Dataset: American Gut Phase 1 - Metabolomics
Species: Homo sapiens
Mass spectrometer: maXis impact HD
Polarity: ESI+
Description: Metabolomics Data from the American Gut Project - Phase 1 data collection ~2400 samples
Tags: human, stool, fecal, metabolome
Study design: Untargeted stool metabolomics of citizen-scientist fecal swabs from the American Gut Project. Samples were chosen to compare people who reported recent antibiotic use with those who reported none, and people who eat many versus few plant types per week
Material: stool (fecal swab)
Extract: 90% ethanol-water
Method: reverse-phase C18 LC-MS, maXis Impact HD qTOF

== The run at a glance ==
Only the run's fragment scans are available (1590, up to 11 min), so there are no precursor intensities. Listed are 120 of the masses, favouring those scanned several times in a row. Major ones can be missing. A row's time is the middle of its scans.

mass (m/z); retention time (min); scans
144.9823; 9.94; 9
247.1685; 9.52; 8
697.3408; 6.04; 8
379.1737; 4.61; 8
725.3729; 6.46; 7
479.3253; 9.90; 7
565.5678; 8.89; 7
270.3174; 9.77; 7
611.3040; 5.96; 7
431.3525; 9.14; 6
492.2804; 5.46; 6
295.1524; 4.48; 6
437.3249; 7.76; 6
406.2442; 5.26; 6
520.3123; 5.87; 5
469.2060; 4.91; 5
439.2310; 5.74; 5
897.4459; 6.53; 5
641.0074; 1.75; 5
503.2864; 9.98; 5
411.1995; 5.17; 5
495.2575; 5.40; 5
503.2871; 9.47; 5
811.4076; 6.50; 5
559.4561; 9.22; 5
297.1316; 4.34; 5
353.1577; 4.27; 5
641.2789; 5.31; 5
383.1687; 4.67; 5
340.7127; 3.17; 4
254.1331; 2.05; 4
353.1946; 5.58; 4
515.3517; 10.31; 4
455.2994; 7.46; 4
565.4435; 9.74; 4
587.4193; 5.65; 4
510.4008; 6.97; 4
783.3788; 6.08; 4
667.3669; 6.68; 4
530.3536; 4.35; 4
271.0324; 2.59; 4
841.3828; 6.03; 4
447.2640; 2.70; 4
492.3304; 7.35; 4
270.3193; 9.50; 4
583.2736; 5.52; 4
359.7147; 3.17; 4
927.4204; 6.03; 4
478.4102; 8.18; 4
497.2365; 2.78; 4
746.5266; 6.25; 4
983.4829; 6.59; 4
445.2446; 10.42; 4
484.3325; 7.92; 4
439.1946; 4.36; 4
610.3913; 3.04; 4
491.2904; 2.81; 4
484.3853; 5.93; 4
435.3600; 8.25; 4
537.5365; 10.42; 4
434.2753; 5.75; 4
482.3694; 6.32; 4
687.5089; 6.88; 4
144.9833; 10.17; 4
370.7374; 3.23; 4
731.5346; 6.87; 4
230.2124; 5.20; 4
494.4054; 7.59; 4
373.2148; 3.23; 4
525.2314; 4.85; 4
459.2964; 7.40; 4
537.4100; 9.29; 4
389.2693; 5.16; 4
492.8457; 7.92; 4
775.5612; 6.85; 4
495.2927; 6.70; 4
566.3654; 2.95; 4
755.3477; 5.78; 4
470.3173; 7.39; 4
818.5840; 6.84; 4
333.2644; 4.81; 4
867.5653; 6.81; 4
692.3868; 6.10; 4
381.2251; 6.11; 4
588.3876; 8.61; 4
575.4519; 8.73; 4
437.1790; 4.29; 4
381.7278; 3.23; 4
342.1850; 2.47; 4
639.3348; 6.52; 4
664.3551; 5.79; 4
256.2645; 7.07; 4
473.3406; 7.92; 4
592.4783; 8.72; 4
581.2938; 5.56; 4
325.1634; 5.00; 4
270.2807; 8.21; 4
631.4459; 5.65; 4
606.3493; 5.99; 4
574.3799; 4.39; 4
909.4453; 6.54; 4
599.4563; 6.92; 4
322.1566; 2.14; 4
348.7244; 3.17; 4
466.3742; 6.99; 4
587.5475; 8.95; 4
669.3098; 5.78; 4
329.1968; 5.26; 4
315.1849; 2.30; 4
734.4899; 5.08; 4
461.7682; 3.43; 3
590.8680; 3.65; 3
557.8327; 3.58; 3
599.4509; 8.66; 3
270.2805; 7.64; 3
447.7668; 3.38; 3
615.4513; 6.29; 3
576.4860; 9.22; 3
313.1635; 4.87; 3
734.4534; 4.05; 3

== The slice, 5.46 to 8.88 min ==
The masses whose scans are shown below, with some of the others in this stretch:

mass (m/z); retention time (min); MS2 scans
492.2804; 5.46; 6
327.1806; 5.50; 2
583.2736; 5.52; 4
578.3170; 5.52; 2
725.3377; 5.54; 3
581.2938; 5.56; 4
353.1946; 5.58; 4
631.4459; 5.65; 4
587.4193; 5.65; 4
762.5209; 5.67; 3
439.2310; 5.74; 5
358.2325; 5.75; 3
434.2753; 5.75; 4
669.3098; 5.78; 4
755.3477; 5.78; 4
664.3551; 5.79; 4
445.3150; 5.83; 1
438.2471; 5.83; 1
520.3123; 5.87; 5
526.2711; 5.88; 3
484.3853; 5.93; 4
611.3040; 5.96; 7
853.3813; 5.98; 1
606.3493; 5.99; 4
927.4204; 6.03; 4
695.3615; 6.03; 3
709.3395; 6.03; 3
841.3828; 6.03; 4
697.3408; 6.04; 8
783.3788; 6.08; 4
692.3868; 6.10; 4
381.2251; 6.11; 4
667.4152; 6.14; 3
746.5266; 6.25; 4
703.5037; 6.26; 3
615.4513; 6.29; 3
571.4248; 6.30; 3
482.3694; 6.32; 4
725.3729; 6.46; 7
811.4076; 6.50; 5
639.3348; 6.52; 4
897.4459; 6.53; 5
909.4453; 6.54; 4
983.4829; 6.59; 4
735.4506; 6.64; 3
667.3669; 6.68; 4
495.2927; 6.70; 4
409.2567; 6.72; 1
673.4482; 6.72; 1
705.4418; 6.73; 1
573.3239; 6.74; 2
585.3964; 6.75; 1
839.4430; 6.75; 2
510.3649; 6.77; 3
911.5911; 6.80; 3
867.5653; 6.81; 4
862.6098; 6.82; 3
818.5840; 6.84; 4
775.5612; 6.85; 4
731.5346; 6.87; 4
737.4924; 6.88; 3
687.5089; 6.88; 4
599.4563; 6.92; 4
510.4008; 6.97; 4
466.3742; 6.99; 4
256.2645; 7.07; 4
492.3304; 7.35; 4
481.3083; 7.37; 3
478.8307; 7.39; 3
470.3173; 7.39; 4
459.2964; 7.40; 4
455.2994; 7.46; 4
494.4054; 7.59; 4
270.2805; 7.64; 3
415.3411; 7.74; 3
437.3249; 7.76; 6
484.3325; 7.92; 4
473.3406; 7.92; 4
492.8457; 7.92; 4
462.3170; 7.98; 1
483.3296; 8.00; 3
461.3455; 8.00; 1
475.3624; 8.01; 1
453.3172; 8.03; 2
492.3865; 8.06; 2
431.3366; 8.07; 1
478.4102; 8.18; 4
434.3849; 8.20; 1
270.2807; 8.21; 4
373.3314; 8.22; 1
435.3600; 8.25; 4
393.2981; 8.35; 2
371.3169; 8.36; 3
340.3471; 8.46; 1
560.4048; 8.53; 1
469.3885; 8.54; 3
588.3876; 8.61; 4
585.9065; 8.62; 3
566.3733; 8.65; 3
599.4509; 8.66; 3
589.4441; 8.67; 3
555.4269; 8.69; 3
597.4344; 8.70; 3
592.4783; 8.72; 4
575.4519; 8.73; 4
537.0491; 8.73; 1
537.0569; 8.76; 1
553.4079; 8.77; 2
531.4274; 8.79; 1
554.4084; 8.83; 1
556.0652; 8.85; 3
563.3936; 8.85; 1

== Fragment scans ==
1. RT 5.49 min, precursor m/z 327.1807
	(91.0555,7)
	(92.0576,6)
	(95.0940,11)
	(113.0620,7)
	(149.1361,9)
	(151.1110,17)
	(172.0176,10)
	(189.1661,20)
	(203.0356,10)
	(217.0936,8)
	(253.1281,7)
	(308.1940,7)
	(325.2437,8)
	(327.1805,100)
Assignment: Tentative composition C18H23N4O2+.

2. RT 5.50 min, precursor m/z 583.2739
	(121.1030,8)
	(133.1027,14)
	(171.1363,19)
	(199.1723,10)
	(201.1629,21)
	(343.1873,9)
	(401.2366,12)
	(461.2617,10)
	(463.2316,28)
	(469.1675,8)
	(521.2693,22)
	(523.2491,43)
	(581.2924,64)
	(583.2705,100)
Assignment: Tentative composition C27H44NaO12+. This scan alone may not settle the call.
Fragment ions:
201.1629 C15H21+
343.1873 C19H28NaO4+
401.2366 C17H37O10+ loss of C10H7NaO2
469.1675 C20H30NaO11+ loss of C7H14O
521.2693 C26H42NaO9+ loss of CH2O3
523.2491 C25H40NaO10+ loss of C2H4O2
583.2705 C27H44NaO12+ precursor

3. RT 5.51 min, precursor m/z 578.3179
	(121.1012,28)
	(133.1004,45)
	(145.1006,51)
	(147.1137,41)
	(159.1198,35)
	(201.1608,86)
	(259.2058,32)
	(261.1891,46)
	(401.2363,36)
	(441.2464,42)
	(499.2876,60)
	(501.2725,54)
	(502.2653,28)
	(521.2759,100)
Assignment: Tentative composition C27H48NO12+. This scan alone may not settle the call.

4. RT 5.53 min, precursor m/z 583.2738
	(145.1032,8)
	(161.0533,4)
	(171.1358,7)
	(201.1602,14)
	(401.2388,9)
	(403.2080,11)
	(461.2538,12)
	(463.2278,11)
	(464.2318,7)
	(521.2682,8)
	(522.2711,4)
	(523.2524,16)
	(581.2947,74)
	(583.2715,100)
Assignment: Tentative composition C27H44NaO12+. This scan alone may not settle the call.

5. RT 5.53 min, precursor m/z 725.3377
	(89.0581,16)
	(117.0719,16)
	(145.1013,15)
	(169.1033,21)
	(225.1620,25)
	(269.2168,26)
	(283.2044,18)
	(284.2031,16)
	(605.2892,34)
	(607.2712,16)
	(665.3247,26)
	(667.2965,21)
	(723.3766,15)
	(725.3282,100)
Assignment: Fragments with one fitting formula: 145.1013 C11H13+.

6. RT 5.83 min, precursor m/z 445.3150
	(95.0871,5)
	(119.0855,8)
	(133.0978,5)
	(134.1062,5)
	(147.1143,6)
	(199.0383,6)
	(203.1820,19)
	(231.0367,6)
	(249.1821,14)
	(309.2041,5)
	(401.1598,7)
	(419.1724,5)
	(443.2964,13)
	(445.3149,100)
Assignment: Fragments with one fitting formula: 119.0855 C9H11+.

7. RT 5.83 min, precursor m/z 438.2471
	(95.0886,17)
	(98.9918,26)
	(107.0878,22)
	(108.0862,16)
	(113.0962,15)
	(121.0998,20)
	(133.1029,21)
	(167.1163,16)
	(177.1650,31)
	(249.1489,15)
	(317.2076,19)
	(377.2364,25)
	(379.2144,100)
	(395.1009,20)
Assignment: Fragments with one fitting formula: 113.0962 C7H13O+.

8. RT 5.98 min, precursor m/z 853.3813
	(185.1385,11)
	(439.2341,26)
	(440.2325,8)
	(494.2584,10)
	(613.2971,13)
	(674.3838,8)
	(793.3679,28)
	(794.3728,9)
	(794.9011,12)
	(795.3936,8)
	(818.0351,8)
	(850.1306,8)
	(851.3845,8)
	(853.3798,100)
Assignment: No annotation.

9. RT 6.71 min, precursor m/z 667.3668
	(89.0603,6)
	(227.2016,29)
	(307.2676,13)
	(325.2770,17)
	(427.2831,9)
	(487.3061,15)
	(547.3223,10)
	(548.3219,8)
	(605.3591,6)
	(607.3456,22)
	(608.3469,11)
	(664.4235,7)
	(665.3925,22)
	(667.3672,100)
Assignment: Mass differences fit C2H4O2 to 607.3456. Fragments with one fitting formula: 89.0603 C4H9O2+. Commonly read as 89.0603 (polyethylene glycol unit), though other structures fit.

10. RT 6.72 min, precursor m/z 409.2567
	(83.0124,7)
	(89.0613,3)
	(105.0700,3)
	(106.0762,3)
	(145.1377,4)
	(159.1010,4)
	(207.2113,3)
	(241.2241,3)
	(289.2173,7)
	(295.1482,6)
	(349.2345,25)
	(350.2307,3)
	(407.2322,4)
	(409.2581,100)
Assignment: Tentative composition C21H38NaO6+. This scan alone may not settle the call.
Fragment ions:
83.0124 C4H3O2+
105.0700 C8H9+
159.1010 C8H15O3+
207.2113 C15H27+
289.2173 C19H29O2+
349.2345 C19H34NaO4+ loss of C2H4O2
409.2581 C21H38NaO6+ precursor

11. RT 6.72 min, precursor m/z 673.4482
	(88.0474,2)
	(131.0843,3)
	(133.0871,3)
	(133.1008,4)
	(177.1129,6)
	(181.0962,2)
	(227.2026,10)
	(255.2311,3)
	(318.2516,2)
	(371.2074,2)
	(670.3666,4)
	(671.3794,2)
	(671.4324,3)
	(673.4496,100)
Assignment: Tentative composition C36H65O11+. This scan alone may not settle the call.

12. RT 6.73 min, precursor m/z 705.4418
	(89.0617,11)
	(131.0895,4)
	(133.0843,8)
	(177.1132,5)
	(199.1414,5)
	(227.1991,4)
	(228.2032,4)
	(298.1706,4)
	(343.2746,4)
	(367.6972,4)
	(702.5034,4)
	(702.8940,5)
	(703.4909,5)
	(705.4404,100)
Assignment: Tentative composition C34H66NaO13+. This scan alone may not settle the call.

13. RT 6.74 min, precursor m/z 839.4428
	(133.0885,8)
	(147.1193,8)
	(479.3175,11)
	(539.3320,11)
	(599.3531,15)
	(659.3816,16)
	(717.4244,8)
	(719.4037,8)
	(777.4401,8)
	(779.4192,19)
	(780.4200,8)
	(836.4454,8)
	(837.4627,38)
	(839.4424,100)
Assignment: Tentative composition C41H68NaO16+. This scan alone may not settle the call.
Fragment ions:
479.3175 C24H47O9+
539.3320 C31H48NaO6+
599.3531 C33H52NaO8+
659.3816 C30H59O15+ loss of C11H9NaO
717.4244 C33H65O16+ loss of C8H3Na
777.4401 C40H66NaO13+ loss of CH2O3
839.4424 C41H68NaO16+ precursor

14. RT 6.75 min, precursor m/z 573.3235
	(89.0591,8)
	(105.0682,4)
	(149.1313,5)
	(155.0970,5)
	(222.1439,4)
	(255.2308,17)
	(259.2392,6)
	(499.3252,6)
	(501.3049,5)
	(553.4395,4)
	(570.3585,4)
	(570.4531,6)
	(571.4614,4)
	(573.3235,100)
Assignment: Fragments with one fitting formula: 149.1313 C11H17+, 89.0591 C4H9O2+. Commonly read as 89.0591 (polyethylene glycol unit), though other structures fit.

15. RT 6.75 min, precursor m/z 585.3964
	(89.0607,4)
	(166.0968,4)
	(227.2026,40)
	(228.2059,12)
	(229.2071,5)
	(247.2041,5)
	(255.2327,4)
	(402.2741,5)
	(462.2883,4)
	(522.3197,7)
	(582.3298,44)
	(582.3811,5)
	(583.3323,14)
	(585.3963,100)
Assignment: Tentative composition C32H57O9+. This scan alone may not settle the call.

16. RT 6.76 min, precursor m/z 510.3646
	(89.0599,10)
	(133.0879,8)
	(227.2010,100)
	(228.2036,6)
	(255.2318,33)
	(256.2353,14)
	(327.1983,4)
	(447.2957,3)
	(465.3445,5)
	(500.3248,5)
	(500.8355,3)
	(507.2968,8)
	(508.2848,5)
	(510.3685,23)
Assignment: Tentative composition C25H52NO9+.
Fragment ions:
89.0599 C4H9O2+
227.2010 C14H27O2+
255.2318 C16H31O2+
510.3685 C25H52NO9+ precursor
Possible structures for C25H48O9 [M+NH4]+ (probability):
CCCCCCCCCCCC(=O)OCCOCCOCCOCCOCCOCC(=O)OC 0.42
CCCCCCCCCCCC(=O)OCCOCCOCCOCCOCCOCCC(=O)O 0.12
not listed 0.46

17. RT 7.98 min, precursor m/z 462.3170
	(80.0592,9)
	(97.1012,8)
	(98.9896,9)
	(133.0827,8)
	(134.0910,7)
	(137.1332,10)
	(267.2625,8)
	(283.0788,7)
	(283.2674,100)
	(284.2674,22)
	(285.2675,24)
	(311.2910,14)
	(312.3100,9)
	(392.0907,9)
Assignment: Fragments with one fitting formula: 97.1012 C7H13+.

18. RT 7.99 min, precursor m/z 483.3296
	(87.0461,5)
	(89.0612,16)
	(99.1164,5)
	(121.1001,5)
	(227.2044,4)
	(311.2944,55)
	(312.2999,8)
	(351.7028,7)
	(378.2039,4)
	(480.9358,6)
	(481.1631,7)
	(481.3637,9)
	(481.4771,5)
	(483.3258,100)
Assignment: Tentative composition C25H48NaO7+. Another ion of the same compound would help confirm this.
Fragment ions:
99.1164 C7H15+
121.1001 C9H13+
311.2944 C20H39O2+ loss of C5H9NaO5
483.3258 C25H48NaO7+ precursor

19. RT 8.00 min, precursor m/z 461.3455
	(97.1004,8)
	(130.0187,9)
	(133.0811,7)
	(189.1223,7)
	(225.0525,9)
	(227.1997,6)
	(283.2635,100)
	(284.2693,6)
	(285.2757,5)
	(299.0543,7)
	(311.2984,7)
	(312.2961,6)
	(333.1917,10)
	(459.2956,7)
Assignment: Tentative composition C25H49O7+. This scan alone may not settle the call.
Fragment ions:
97.1004 C7H13+
227.1997 C14H27O2+
283.2635 C18H35O2+ loss of C7H14O5
333.1917 C16H29O7+ loss of C9H20
Possible structures for C25H48O7 [M+H]+ (probability):
CCCCCCCCCCCCCCCC(=O)OCCOCCOCCOCCC(=O)O 0.08
CCCCCCCCCCCCCCCC(=O)OCCOCCOCCOCC(=O)OC 0.07
not listed 0.85

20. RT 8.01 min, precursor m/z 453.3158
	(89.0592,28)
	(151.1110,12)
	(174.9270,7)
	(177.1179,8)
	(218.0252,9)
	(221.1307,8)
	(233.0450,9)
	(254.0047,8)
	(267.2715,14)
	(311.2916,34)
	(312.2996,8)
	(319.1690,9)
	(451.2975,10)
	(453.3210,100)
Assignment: Tentative composition C24H46NaO6+. This scan alone may not settle the call.

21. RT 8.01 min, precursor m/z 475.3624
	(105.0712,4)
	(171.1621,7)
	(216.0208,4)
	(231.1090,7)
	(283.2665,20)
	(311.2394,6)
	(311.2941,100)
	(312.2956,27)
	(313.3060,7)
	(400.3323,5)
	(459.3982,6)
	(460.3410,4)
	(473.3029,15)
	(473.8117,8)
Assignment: Tentative composition C26H51O7+. This scan alone may not settle the call.
Fragment ions:
311.2941 C20H39O2+ loss of C6H12O5

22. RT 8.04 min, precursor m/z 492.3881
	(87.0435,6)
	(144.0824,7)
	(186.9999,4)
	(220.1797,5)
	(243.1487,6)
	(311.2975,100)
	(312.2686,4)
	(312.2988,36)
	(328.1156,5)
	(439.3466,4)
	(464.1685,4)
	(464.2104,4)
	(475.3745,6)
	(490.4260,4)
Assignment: Tentative composition C26H54NO7+. Another ion of the same compound would help confirm this.

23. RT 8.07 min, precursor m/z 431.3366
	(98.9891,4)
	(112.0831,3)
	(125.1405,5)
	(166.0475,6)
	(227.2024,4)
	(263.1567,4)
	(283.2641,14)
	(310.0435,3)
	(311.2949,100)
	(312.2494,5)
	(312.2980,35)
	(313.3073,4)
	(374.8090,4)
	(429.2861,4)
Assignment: Tentative composition C24H47O6+. This scan alone may not settle the call.
Fragment ions:
283.2641 C18H35O2+ loss of C6H12O4
311.2949 C20H39O2+ loss of C4H8O4

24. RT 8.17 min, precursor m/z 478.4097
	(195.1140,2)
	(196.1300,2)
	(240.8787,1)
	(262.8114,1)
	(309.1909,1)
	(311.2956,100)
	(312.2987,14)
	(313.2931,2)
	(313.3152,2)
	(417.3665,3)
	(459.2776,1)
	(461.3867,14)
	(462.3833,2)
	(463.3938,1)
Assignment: The ion is C26H56NO6+. Much of the strong signal is not assigned to this ion.

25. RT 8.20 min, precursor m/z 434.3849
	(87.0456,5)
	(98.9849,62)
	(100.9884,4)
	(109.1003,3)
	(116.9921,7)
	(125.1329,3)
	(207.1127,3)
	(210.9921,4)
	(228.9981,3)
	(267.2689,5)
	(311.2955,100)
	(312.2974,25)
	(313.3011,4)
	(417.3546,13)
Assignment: The ion is C24H52NO5+. Much of the strong signal is not assigned to this ion.

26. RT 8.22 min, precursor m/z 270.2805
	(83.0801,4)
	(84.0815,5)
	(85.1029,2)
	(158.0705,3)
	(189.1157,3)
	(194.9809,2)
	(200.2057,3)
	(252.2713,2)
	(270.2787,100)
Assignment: Tentative composition C17H36NO+. This scan alone may not settle the call.

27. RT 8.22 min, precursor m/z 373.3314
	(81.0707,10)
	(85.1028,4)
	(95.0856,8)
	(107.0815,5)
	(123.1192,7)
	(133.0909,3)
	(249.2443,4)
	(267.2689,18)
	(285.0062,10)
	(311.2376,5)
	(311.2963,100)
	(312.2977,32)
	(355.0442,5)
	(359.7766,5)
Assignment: The ion is C22H45O4+. This scan alone may not settle the call.

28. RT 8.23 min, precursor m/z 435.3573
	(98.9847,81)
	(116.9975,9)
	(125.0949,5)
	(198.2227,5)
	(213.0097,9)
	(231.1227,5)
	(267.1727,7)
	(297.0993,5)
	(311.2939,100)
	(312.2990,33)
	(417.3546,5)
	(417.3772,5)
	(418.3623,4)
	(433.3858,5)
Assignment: The ion is C24H52O4P+. This scan alone may not settle the call.

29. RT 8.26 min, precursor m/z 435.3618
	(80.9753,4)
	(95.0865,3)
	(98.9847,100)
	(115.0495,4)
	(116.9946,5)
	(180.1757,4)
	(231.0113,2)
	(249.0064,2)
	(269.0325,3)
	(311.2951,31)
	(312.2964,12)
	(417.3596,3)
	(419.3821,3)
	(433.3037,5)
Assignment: [M+H]+ of C24H51O4P; best candidate, uncertain: Tris(2-ethylhexyl)phosphate, CCCCC(CC)COP(=O)(OCC(CC)CCCC)OCC(CC)CCCC. Likely class: Organic phosphoric acids and derivatives. This scan alone may not settle the call.
Fragment ions:
98.9847 H4O4P+
Possible structures for C24H51O4P [M+H]+ (probability):
Tris(2-ethylhexyl)phosphate, CCCCC(CC)COP(=O)(OCC(CC)CCCC)OCC(CC)CCCC 0.60
dodecyl dihexyl phosphate, CCCCCCCCCCCCOP(=O)(OCCCCCC)OCCCCCC 0.06
trioctyl phosphate, CCCCCCCCOP(=O)(OCCCCCCCC)OCCCCCCCC 0.05
not listed 0.29

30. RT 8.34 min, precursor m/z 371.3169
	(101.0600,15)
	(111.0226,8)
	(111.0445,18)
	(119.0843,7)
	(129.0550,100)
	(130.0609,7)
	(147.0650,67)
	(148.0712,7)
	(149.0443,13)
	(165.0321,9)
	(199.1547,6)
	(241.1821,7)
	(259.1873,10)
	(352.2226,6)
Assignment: The ion is C22H43O4+. This scan alone may not settle the call.
Fragment ions:
101.0600 C5H9O2+
111.0445 C6H7O2+
119.0843 C9H11+
129.0550 C6H9O3+
147.0650 C6H11O4+

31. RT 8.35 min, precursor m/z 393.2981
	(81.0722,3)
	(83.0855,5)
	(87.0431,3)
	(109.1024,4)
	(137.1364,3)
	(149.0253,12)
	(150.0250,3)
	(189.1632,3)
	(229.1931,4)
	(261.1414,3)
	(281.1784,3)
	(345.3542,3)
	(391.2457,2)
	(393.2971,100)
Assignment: Tentative composition C24H41O4+. This scan alone may not settle the call.

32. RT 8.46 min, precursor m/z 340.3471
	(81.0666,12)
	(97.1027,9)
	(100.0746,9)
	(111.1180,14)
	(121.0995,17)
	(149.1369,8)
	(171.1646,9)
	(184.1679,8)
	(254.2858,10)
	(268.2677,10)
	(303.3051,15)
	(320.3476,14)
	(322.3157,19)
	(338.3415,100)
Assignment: No annotation.

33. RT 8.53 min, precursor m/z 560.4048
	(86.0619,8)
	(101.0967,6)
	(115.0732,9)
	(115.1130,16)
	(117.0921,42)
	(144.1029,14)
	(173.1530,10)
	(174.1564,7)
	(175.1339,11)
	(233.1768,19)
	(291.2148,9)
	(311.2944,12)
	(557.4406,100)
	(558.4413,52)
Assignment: Fragments with one fitting formula: 101.0967 C6H13O+.

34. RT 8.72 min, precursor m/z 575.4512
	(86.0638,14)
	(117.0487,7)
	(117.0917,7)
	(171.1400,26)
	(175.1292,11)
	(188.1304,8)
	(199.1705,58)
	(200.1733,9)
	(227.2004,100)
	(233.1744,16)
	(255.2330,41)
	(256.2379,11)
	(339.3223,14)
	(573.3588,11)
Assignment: Tentative composition C32H63O8+.

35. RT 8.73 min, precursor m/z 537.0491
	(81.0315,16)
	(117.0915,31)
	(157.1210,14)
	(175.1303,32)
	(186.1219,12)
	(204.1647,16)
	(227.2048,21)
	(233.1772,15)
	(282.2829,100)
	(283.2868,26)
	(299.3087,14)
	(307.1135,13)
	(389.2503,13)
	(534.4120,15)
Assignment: Fragments with one fitting formula: 117.0915 C6H13O2+.

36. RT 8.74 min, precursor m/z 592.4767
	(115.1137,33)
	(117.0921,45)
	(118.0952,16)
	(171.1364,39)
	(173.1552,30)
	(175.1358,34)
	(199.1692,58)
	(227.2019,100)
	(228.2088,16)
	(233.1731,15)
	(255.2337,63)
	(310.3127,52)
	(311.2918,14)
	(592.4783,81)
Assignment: Tentative composition C32H66NO8+. This scan alone may not settle the call.

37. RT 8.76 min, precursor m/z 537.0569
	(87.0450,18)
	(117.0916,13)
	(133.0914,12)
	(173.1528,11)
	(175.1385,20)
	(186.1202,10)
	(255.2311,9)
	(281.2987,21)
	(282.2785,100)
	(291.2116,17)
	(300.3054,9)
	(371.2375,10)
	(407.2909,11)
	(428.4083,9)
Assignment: Fragments with one fitting formula: 117.0916 C6H13O2+.

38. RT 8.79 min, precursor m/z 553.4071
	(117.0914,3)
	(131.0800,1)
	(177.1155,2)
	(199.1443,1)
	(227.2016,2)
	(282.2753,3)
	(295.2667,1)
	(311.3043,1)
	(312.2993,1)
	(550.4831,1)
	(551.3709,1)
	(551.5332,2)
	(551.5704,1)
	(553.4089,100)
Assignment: Tentative composition C30H58NaO7+. This scan alone may not settle the call.

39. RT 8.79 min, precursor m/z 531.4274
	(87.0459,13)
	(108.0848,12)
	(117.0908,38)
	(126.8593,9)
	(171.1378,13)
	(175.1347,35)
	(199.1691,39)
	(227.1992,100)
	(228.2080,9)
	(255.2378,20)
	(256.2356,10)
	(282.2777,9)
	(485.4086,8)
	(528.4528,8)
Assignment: The ion is C30H59O7+. This scan alone may not settle the call.
Fragment ions:
117.0908 C6H13O2+
171.1378 C10H19O2+
199.1691 C12H23O2+
227.1992 C14H27O2+

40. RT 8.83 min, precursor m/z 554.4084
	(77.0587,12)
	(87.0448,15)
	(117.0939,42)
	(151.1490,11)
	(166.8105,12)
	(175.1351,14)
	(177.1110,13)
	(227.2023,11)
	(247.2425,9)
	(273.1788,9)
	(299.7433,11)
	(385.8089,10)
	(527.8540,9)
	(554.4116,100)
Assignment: Tentative composition C31H56NO7+. This scan alone may not settle the call.

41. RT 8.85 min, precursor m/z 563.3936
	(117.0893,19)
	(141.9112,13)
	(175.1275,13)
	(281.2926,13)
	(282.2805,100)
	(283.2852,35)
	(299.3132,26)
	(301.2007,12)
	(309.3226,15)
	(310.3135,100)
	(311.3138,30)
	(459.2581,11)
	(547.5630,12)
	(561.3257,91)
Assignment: Tentative composition C33H55O7+. This scan alone may not settle the call. Much of the strong signal is not assigned to this ion.

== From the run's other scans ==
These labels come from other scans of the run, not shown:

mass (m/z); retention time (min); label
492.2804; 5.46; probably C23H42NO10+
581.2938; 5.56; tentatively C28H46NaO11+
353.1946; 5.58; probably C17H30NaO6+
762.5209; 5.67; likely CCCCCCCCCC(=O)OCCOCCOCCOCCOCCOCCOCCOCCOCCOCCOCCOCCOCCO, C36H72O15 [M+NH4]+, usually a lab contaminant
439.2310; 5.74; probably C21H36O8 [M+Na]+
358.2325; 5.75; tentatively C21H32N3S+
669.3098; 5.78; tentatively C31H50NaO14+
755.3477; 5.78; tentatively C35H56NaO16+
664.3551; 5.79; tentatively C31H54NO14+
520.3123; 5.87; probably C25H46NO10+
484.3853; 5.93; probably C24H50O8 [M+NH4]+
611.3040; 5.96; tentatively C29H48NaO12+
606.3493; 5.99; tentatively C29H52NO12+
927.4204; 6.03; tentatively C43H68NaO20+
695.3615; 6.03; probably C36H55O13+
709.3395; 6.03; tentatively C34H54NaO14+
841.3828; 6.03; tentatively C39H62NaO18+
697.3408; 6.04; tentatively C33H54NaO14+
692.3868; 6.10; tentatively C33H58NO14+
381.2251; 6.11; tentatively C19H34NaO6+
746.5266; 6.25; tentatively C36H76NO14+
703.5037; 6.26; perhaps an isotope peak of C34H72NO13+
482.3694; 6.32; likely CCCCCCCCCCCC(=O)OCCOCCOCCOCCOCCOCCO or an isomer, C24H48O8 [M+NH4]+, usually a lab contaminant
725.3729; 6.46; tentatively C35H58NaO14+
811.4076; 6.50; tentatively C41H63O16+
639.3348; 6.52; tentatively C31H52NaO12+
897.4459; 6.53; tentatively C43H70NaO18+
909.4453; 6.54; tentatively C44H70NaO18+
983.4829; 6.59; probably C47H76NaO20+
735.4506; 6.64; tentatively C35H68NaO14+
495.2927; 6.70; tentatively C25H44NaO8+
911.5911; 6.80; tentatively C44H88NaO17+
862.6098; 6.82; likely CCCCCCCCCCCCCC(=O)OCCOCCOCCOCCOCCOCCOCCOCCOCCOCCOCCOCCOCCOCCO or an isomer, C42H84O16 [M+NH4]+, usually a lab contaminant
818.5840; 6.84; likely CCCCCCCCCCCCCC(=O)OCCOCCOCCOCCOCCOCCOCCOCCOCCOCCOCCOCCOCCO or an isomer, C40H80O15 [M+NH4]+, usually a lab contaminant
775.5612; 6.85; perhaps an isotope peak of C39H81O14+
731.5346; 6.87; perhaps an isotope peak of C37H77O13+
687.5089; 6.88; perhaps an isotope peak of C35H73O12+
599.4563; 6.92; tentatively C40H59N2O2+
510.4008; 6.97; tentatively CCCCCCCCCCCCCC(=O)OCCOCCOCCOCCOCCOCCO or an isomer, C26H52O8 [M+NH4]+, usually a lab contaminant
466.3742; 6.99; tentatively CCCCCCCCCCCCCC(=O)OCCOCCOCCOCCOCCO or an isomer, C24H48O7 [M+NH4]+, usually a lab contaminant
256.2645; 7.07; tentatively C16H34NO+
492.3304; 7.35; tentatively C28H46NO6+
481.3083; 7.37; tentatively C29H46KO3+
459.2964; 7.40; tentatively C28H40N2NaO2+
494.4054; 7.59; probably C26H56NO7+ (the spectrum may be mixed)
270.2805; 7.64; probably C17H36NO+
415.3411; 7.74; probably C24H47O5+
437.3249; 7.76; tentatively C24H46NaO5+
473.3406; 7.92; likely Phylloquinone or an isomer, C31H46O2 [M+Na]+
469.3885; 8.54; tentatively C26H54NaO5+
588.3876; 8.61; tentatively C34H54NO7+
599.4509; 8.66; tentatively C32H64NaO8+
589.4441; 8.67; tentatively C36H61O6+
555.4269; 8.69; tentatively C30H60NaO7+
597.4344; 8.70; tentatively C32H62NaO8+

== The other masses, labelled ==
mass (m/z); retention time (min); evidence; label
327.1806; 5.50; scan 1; tentatively C18H23N4O2+
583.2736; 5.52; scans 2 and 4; tentatively C27H44NaO12+
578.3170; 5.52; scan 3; tentatively C27H48NO12+
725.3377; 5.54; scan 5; unlabelled
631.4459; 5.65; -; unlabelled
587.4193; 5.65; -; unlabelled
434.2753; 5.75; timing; probably [M+NH4]+ of the molecule that gives 439.2310 (C21H36O8)
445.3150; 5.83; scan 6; unlabelled
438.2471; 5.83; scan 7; unlabelled
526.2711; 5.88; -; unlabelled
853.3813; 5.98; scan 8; unlabelled
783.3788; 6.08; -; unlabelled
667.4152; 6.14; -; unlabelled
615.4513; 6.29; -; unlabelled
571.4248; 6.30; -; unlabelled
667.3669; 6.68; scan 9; unlabelled
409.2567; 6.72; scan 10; tentatively C21H38NaO6+
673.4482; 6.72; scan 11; tentatively C36H65O11+
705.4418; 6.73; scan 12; tentatively C34H66NaO13+
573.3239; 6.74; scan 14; unlabelled
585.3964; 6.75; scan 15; tentatively C32H57O9+
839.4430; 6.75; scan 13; tentatively C41H68NaO16+
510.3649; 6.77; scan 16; tentatively C25H52NO9+
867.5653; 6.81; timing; probably [M+Na]+ of the molecule that gives 862.6098 (C42H84O16), usually a lab contaminant
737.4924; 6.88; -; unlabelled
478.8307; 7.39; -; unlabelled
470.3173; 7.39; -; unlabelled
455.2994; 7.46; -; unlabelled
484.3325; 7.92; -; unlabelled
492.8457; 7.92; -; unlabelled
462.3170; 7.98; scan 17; unlabelled
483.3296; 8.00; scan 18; tentatively C25H48NaO7+
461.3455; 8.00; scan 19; tentatively C25H49O7+
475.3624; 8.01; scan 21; tentatively C26H51O7+
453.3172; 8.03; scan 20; tentatively C24H46NaO6+
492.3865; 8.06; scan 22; tentatively C26H54NO7+
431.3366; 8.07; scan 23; tentatively C24H47O6+
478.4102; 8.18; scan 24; probably C26H56NO6+ (the spectrum may be mixed)
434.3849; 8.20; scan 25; probably C24H52NO5+ (the spectrum may be mixed)
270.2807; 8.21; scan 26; tentatively C17H36NO+
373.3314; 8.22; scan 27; probably C22H45O4+
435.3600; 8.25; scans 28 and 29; tentatively Tris(2-ethylhexyl)phosphate, C24H51O4P [M+H]+, usually a lab contaminant
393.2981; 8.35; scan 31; tentatively C24H41O4+
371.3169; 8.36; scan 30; probably C22H43O4+
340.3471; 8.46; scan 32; unlabelled
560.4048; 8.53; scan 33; unlabelled
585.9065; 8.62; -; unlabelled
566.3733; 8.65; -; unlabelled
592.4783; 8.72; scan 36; tentatively C32H66NO8+
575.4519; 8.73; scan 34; tentatively C32H63O8+
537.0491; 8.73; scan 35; unlabelled
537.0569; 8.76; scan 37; unlabelled
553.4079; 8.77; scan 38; tentatively C30H58NaO7+
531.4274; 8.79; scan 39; probably C30H59O7+
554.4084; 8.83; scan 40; tentatively C31H56NO7+
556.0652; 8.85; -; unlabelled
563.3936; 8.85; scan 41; tentatively C33H55O7+ (the spectrum may be mixed)

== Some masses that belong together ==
- At 5.74 min, 2 masses probably come from one molecule, C21H36O8: 439.2310 [M+Na]+ and 434.2753 [M+NH4]+.
- At 6.82 min, 2 masses probably come from one molecule, likely CCCCCCCCCCCCCC(=O)OCCOCCOCCOCCOCCOCCOCCOCCOCCOCCOCCOCCOCCOCCO or an isomer (C42H84O16), usually a lab contaminant: 862.6098 [M+NH4]+ and 867.5653 [M+Na]+.